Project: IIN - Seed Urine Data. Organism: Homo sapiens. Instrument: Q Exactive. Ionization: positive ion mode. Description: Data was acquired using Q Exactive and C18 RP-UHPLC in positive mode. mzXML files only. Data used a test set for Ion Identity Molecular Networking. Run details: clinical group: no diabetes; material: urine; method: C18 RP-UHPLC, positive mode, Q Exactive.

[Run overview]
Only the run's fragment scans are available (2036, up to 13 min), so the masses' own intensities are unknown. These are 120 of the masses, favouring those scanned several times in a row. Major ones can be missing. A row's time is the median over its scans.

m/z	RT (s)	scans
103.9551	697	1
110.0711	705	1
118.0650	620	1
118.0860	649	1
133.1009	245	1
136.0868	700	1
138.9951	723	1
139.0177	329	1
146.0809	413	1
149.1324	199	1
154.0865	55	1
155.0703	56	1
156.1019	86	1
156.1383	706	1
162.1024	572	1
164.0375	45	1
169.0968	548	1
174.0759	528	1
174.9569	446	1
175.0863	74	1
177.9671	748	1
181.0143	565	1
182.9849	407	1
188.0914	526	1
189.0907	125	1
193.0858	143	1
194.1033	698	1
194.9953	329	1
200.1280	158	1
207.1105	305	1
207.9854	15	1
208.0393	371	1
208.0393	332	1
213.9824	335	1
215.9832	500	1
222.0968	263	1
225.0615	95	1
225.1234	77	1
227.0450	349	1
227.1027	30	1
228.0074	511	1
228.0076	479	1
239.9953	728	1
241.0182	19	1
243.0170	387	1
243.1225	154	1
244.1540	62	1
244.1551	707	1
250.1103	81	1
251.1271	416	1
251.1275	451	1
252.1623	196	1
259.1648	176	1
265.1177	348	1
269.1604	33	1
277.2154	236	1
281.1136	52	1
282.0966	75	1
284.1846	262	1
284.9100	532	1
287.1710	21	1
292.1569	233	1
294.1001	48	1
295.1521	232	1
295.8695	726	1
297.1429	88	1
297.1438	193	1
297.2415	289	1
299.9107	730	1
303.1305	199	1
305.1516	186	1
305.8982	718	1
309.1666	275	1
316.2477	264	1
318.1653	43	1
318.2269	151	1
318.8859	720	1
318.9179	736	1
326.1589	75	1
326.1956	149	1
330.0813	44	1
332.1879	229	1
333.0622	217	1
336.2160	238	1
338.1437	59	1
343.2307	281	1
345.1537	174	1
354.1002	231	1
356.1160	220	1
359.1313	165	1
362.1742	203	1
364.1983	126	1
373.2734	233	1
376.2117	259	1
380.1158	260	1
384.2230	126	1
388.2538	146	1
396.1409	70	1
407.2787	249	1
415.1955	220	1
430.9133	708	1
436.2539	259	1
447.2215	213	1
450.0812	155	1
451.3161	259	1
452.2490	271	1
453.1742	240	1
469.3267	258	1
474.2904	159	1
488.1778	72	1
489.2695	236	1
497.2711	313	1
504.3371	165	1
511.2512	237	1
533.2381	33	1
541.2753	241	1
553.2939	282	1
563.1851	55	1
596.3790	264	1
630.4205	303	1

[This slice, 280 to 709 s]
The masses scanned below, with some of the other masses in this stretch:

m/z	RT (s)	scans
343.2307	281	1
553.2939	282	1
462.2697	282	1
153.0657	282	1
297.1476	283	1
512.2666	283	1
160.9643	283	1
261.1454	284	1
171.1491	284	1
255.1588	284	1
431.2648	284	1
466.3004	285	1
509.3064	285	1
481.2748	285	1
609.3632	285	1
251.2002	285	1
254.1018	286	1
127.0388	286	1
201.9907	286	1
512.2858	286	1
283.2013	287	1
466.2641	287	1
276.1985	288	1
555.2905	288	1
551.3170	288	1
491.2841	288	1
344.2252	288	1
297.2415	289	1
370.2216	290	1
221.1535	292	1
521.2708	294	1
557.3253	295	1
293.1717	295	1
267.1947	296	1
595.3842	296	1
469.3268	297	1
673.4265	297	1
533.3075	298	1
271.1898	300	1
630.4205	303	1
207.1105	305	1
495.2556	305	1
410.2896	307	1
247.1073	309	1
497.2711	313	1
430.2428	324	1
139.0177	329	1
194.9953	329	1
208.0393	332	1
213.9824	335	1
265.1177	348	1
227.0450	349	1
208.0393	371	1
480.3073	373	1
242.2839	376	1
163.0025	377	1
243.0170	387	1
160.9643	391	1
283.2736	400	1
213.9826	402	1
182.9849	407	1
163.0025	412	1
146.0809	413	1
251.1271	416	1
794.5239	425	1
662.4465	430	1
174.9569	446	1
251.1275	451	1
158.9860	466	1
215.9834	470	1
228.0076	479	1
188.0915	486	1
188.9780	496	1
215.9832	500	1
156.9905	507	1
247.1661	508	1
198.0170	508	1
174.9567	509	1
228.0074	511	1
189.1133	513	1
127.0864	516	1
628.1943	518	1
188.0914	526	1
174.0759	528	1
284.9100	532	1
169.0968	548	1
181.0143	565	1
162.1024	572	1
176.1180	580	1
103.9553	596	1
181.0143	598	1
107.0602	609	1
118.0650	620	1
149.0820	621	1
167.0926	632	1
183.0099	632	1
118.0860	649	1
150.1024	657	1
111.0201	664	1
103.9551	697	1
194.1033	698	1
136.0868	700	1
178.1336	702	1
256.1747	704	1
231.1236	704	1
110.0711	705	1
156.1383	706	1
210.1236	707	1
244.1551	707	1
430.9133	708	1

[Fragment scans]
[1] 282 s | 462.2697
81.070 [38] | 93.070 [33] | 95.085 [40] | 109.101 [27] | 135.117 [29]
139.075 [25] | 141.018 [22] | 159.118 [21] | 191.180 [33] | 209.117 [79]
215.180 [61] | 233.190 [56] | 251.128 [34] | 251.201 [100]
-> C22H40NO9+; most likely C22H36O9 as [M+NH4]+. No structure assigned. Confidence 0.95.

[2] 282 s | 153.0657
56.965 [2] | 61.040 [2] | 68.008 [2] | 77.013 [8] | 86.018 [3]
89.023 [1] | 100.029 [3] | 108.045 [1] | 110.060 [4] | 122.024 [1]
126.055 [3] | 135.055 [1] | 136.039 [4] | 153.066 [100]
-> Losses from the precursor: NH3 to 136.039, HCN to 126.055, CH5N to 122.024, HNCO to 110.060. [M+H]+ of C7H8N2O2, probably N1-Methyl-2-pyridone-5-carboxamide, Cn1cc(C(N)=O)ccc1=O. Confidence 0.86.
Ranked candidates for C7H8N2O2 [M+H]+:
- N1-Methyl-2-pyridone-5-carboxamide, Cn1cc(C(N)=O)ccc1=O 86%
- something else 14%

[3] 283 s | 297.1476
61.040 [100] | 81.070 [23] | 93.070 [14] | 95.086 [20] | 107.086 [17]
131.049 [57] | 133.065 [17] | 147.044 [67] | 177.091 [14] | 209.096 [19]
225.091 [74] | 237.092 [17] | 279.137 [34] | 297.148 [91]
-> Losses from the precursor: H2O to 279.137. Tentative composition C19H21O3+. Confidence 0.59.

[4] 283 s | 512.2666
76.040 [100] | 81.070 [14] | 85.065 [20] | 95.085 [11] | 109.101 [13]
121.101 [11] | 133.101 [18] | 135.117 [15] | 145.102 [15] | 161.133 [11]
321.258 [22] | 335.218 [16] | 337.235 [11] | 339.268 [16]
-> Fragments: 321.258 C24H33+, 76.040 C2H6NO2+. C26H42NO7S+; most likely C26H41NO7S as [M+H]+. No structure assigned. Confidence 0.71.
Ranked candidates:
- CC(CCC(=O)NCC(=O)O)C1CCC2C3CC=C4CC(OS(=O)(=O)O)CCC4(C)C3CCC12C as [M+H]+ 27%
- CC(CCC(=O)NCC(=O)O)C1CCC2C3C(O)CC4CC(OS(=O)(=O)O)CCC4(C)C3CCC12C as [M+H-H2O]+ 5%
- something else 68%

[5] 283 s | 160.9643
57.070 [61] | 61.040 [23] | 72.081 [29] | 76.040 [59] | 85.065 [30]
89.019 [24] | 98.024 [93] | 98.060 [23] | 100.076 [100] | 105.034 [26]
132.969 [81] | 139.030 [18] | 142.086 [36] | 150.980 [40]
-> Losses from the precursor: CO to 132.969. Formula: undetermined. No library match.

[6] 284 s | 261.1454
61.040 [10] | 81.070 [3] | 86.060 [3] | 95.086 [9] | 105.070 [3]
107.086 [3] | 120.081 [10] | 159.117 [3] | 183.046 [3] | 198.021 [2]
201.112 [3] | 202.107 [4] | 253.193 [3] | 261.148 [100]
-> Small ions: 107.086 C8H11+, 105.070 C8H9+, 95.086 C7H11+, 86.060 C4H8NO+, 81.070 C6H9+. Formula: undetermined. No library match.

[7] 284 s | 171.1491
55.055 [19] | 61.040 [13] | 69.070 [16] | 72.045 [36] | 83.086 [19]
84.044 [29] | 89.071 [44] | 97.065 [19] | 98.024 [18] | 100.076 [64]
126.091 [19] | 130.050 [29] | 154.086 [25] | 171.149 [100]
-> Losses from the precursor: C2H7N to 126.091. Tentatively 3-Cyclohexyl-1,1-dimethylurea, CN(C)C(=O)NC1CCCCC1 or a related isomer (C9H18N2O, [M+H]+). Confidence 0.53.
Ranked candidates for C9H18N2O [M+H]+:
- 3-Cyclohexyl-1,1-dimethylurea, CN(C)C(=O)NC1CCCCC1 42%
- something else 58%

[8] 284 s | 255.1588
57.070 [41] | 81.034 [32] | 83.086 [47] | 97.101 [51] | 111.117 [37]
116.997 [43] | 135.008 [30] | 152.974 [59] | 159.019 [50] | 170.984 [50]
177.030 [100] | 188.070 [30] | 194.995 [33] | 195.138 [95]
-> Losses from the precursor: C2H4O2 to 195.138. C14H23O4+; most likely C14H22O4 as [M+H]+. No structure assigned. Confidence 0.83.

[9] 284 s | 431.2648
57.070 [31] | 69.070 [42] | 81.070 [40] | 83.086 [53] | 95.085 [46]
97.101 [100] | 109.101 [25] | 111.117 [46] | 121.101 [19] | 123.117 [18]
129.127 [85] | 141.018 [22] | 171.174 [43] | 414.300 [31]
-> Small ions: 129.127 C8H17O+, 111.117 C8H15+, 97.101 C7H13+, 95.085 C7H11+, 83.086 C6H11+. Ranked ion formulas (unconfirmed): C23H35N4O4+ 0.25. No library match.

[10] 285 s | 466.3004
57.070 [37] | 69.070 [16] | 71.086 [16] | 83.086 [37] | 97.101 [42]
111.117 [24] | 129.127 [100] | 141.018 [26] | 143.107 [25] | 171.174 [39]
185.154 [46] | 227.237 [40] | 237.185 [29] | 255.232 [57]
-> C22H44NO9+; most likely C22H40O9 as [M+NH4]+. No structure assigned. Confidence 0.97.

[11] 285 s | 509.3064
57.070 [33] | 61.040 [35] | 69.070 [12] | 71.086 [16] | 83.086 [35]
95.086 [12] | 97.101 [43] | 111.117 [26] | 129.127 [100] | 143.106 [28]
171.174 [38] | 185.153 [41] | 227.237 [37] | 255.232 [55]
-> Small ions: 171.174 C11H23O+, 129.127 C8H17O+, 97.101 C7H13+, 83.086 C6H11+, 57.070 C4H9+. Ranked ion formulas (unconfirmed): C23H45N2O10+ 0.37. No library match.

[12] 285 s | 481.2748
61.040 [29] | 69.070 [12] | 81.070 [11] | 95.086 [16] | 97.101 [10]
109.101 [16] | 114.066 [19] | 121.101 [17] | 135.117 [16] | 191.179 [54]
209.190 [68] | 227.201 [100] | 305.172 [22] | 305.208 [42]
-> Tentative composition C21H41N2O10+. Another ion of the same compound would help confirm this. Confidence 0.57.

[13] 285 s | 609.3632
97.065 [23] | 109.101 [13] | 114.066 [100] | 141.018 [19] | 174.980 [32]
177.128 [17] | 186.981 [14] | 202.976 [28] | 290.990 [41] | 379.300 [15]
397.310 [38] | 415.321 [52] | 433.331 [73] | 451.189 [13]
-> Losses from the precursor: C6H8O6 to 433.331. C33H53O10+; most likely C33H52O10 as [M+H]+. No structure assigned. A better scan would help confirm this. Confidence 0.82.

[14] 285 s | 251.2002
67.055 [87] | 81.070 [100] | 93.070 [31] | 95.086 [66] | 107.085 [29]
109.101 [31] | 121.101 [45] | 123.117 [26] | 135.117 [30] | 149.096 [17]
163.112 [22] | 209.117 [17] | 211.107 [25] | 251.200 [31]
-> The ion is C16H27O2+. Confidence 1.00.

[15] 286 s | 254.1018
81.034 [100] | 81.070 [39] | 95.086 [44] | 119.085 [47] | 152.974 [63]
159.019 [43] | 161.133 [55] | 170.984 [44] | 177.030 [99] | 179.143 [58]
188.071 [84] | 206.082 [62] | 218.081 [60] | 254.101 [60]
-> Probably not a sample metabolite as such: calcium adduct ion, CaC6H20N3O5+. Confidence 0.61.

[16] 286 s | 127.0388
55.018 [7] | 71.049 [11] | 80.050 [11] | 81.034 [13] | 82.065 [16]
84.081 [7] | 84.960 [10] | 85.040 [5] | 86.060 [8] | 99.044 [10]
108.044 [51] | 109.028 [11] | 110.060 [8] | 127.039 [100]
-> Losses from the precursor: H2O to 109.028, CO to 99.044, CH2O2 to 81.034. Small ions: 109.028 C6H5O2+, 99.044 C5H7O2+, 81.034 C5H5O+, 71.049 C4H7O+, 55.018 C3H3O+. Formula: undetermined. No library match.

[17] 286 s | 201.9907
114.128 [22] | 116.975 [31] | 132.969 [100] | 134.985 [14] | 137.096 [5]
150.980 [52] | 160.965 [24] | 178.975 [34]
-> Reads as inorganic or metal-containing ion. Confidence 0.80.

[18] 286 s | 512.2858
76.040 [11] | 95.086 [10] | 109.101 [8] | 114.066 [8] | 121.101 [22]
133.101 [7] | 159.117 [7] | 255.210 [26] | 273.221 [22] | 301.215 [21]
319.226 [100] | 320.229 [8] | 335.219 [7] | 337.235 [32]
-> Assigned product ions: 319.226 C20H31O3+, 273.221 C19H29O+, 255.210 C19H27+, 121.101 C9H13+. C26H42NO9+; most likely C26H38O9 as [M+NH4]+. No structure assigned. Confidence 0.87.

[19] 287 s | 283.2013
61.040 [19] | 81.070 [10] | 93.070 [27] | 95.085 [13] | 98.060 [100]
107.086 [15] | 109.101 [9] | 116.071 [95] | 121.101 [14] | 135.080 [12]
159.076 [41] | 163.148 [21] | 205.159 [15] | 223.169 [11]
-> Tentative composition C15H27N2O3+. The call may need more than this one scan. Confidence 0.54.

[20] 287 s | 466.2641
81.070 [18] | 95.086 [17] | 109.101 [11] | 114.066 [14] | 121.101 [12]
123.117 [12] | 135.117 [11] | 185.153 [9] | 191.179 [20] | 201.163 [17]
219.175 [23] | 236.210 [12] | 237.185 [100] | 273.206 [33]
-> C21H40NO10+; most likely C21H36O10 as [M+NH4]+. No structure assigned. Confidence 0.96.

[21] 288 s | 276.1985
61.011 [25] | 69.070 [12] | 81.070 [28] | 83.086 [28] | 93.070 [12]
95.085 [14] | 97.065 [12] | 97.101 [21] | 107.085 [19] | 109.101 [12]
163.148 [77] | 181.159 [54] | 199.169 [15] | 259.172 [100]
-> Losses from the precursor: NH3 to 259.172. Small ions: 97.101 C7H13+, 83.086 C6H11+, 69.070 C5H9+. Ranked ion formulas (unconfirmed): C14H30NO2S+ 0.79. If right, neutral C14H29NO2S, [M+H]+. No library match.

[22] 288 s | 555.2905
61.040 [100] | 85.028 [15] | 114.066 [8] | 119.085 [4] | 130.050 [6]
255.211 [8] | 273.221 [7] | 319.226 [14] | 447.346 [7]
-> Small ions: 130.050 C5H8NO3+, 114.066 C4H8N3O+, 85.028 C4H5O2+. Ranked ion formulas (unconfirmed): C27H43N2O10+ 0.50. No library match.

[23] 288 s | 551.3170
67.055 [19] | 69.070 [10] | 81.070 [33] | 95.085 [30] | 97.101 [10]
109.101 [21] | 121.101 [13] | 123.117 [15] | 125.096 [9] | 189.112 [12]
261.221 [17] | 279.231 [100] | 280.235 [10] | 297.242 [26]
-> Ranked ion formulas (unconfirmed): C25H47N2O11+ 0.74. If right, neutral C25H43NO11, [M+NH4]+. Assuming C25H47N2O11+: assigned product ions: 297.242 C18H33O3+, 279.231 C18H31O2+, 109.101 C8H13+, 95.085 C7H11+, 81.070 C6H9+, 67.055 C5H7+. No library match.

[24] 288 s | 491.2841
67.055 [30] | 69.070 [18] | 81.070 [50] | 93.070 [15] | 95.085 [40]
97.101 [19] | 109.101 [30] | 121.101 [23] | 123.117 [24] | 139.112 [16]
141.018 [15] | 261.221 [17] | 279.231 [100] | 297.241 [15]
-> Assigned product ions: 279.231 C18H31O2+, 95.085 C7H11+, 81.070 C6H9+. C24H43O10+; most likely C24H42O10 as [M+H]+. No structure assigned. Confidence 0.87. Class: Fatty Acyls.
Ranked candidates for C24H42O10 [M+H]+:
- 9-Hydroxy-10-O-glucuronoside-12Z-octadecenoate, CCCCCC=CCC(OC1OC(C(=O)O)C(O)C(O)C1O)C(O)CCCCCCCC(=O)O 10%
- 12-Hydroxy-13-O-glucuronoside-octadec-9Z-enoate, CCCCCC(O)C(CC=CCCCCCCCC(=O)O)OC1OC(C(=O)O)C(O)C(O)C1O 8%
- 12-O-Glucuronoside-13-hydroxyoctadec-9Z-enoate, CCCCCC(OC1OC(C(=O)O)C(O)C(O)C1O)C(O)CC=CCCCCCCCC(=O)O 8%
- something else 74%

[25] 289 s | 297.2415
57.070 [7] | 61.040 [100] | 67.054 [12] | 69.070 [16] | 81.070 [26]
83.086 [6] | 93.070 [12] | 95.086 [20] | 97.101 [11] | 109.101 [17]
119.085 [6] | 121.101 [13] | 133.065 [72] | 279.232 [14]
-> Losses from the precursor: H2O to 279.232. Peaks explained: 279.232 C18H31O2+, 133.065 C9H9O+, 109.101 C8H13+, 95.086 C7H11+, 81.070 C6H9+, 69.070 C5H9+. Tentative composition C18H33O3+. Possibly formed in the source. Confidence 0.90.

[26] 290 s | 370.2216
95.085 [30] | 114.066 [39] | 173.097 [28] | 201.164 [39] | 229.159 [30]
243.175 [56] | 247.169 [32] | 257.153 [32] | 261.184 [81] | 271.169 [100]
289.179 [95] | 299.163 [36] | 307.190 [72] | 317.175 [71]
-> Assigned ions: 307.190 C18H27O4+, 289.179 C18H25O3+, 271.169 C18H23O2+, 261.184 C17H25O2+. C19H32NO6+; most likely C19H28O6 as [M+NH4]+. No structure assigned. Confidence 0.98.

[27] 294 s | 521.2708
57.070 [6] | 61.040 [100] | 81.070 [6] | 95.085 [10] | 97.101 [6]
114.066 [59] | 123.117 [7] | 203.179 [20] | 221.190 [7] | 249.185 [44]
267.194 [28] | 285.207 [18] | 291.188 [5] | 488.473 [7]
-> Small ions: 123.117 C9H15+, 114.066 C4H8N3O+, 95.085 C7H11+, 81.070 C6H9+, 57.070 C4H9+. Formula: undetermined. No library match.

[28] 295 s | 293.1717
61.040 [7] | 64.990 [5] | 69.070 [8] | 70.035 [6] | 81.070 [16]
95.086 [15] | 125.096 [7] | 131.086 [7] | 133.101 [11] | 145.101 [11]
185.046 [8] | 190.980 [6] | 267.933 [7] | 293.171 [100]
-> Tentatively the lipid FA 15:2;O2 (C15H26O4, [M+Na]+). Another ion of the same compound would help confirm this. Confidence 0.72.

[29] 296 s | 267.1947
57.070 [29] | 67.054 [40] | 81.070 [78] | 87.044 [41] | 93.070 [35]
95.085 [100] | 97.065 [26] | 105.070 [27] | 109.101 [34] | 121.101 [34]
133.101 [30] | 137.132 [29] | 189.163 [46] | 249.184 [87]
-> The ion is C16H27O3+. Confidence 1.00.

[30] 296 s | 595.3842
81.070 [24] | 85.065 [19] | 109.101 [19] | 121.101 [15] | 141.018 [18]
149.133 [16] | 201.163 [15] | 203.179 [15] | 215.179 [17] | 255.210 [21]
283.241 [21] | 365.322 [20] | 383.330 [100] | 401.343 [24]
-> The ion is C33H55O9+. Confidence 0.99.

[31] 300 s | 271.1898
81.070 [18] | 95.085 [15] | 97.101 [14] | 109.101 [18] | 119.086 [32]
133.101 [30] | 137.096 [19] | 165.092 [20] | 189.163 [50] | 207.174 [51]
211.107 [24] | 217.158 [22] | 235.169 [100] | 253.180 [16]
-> Elutes with scan 28, and the two masses fit one molecule, C15H26O4, as [M+Na]+ there and [M+H]+ here. That would make the ion C15H27O4+.

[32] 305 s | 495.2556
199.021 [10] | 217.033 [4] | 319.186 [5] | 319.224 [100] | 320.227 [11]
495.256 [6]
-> C24H40NaO9+; most likely C24H40O9 as [M+Na]+. No structure assigned. Confidence 0.96.

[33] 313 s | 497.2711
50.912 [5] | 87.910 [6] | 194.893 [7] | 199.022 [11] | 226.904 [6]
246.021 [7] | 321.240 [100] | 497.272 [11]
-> Losses from the precursor: C6H8O6 to 321.240. C24H42NaO9+; most likely C24H42O9 as [M+Na]+. No structure assigned. A better scan would help confirm this. Confidence 0.92.

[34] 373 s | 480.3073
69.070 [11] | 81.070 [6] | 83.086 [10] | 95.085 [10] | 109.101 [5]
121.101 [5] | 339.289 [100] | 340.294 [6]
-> Assigned product ions: 339.289 C21H39O3+, 121.101 C9H13+, 95.085 C7H11+, 83.086 C6H11+, 81.070 C6H9+, 69.070 C5H9+. Lipid: LPE 18:1 (C23H46NO7P, [M+H]+). The chain is known only by its carbons and double bonds.

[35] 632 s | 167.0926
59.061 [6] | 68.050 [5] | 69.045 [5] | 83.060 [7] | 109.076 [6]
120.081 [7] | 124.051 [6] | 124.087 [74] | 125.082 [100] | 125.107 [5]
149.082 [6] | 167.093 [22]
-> The ion is C7H11N4O+. Confidence 0.98.

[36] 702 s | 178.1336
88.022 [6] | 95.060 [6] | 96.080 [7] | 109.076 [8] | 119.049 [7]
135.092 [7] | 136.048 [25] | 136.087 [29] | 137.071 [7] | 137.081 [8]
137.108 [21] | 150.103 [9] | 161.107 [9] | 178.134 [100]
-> The ion is C10H16N3+. Confidence 0.97.

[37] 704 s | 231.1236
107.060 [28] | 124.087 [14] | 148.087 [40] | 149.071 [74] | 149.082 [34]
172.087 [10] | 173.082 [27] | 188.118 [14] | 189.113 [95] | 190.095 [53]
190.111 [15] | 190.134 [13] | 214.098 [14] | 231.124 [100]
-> Assigned ions: 189.113 C10H13N4+, 149.071 C8H9N2O+, 148.087 C8H10N3+. The ion is C12H15N4O+. Confidence 0.99.

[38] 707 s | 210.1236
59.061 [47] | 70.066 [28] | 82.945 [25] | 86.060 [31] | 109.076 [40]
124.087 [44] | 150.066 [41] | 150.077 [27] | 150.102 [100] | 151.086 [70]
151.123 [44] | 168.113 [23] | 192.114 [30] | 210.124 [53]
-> C10H16N3O2+; most likely C10H15N3O2 as [M+H]+. No structure assigned. Confidence 0.75.

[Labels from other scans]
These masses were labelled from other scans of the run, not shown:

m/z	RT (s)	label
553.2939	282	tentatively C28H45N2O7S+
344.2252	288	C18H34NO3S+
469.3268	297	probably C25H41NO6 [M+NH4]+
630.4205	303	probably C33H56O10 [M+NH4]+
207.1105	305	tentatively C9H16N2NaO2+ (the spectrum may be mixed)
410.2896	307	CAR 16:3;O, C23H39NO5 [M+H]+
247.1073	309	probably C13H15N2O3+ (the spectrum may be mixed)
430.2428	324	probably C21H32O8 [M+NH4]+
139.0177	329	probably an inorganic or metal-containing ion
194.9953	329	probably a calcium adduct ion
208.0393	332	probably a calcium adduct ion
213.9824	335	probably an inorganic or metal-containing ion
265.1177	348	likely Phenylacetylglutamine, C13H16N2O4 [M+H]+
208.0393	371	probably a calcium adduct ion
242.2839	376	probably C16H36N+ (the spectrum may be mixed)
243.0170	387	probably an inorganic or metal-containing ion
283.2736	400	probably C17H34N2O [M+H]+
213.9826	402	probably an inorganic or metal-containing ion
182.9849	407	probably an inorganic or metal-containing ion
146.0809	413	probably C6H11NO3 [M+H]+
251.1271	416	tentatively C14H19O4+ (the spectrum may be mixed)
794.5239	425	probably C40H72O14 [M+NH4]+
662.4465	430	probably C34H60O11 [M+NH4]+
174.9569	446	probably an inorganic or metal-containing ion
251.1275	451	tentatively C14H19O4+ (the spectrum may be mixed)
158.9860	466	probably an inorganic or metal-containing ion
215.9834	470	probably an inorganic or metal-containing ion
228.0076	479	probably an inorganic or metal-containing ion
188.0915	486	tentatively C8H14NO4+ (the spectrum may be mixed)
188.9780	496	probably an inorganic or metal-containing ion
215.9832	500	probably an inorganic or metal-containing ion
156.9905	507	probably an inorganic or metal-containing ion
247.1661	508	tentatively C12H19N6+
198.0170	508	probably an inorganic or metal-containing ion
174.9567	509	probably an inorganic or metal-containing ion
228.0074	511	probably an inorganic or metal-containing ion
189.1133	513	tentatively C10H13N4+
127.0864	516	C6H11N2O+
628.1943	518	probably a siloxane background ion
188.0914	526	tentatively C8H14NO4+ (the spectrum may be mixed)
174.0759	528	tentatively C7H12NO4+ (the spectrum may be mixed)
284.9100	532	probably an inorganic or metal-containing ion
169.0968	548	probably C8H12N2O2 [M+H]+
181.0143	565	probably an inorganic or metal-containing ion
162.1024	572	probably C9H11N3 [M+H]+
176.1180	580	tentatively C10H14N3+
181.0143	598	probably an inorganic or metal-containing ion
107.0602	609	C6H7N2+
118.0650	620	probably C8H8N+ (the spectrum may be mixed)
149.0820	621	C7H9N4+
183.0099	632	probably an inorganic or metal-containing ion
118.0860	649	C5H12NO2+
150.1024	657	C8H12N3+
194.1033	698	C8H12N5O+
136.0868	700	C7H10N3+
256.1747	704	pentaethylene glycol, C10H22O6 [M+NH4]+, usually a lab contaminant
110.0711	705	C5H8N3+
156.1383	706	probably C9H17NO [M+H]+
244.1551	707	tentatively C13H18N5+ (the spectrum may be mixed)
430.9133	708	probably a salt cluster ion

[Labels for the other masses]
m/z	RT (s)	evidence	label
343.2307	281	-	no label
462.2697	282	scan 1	probably C22H36O9 [M+NH4]+
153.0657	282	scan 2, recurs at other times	likely N1-Methyl-2-pyridone-5-carboxamide, C7H8N2O2 [M+H]+ (perhaps background, or a peak's tail)
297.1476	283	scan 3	tentatively C19H21O3+
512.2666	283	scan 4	probably C26H41NO7S [M+H]+
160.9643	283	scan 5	no label
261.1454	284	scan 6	no label
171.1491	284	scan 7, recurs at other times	tentatively 3-Cyclohexyl-1,1-dimethylurea or an isomer, C9H18N2O [M+H]+ (perhaps background, or a peak's tail)
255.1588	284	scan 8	probably C14H22O4 [M+H]+
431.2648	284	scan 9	no label
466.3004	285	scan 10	probably C22H40O9 [M+NH4]+
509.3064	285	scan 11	no label
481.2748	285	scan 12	tentatively C21H41N2O10+
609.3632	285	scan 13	probably C33H52O10 [M+H]+
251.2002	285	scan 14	C16H27O2+
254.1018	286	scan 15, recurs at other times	probably a calcium adduct ion (perhaps background, or a peak's tail)
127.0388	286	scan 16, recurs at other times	no label (perhaps background, or a peak's tail)
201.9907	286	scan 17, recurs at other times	probably an inorganic or metal-containing ion (perhaps background, or a peak's tail)
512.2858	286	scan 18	probably C26H38O9 [M+NH4]+
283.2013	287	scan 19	tentatively C15H27N2O3+
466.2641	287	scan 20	probably C21H36O10 [M+NH4]+
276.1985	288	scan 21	no label
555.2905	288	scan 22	no label
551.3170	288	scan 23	no label
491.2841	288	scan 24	probably C24H42O10 [M+H]+
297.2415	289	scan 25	tentatively C18H33O3+
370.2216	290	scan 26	probably C19H28O6 [M+NH4]+
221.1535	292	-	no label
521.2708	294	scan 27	no label
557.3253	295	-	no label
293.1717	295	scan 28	tentatively FA 15:2;O2, C15H26O4 [M+Na]+
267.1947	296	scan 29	C16H27O3+
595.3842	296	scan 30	C33H55O9+
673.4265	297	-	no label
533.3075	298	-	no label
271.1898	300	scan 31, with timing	probably [M+H]+ of the molecule that gives 293.1717 (tentatively FA 15:2;O2)
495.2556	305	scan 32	probably C24H40O9 [M+Na]+
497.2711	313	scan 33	probably C24H42O9 [M+Na]+
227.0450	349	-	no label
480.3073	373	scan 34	LPE 18:1, C23H46NO7P [M+H]+
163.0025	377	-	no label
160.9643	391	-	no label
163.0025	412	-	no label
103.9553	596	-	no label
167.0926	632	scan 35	C7H11N4O+
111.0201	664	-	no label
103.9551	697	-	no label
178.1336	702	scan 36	C10H16N3+
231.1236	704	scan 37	C12H15N4O+
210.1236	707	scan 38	probably C10H15N3O2 [M+H]+

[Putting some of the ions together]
- At 295 s, 2 masses probably come from one molecule, tentatively FA 15:2;O2 (C15H26O4): 293.1717 [M+Na]+ and 271.1898 [M+H]+.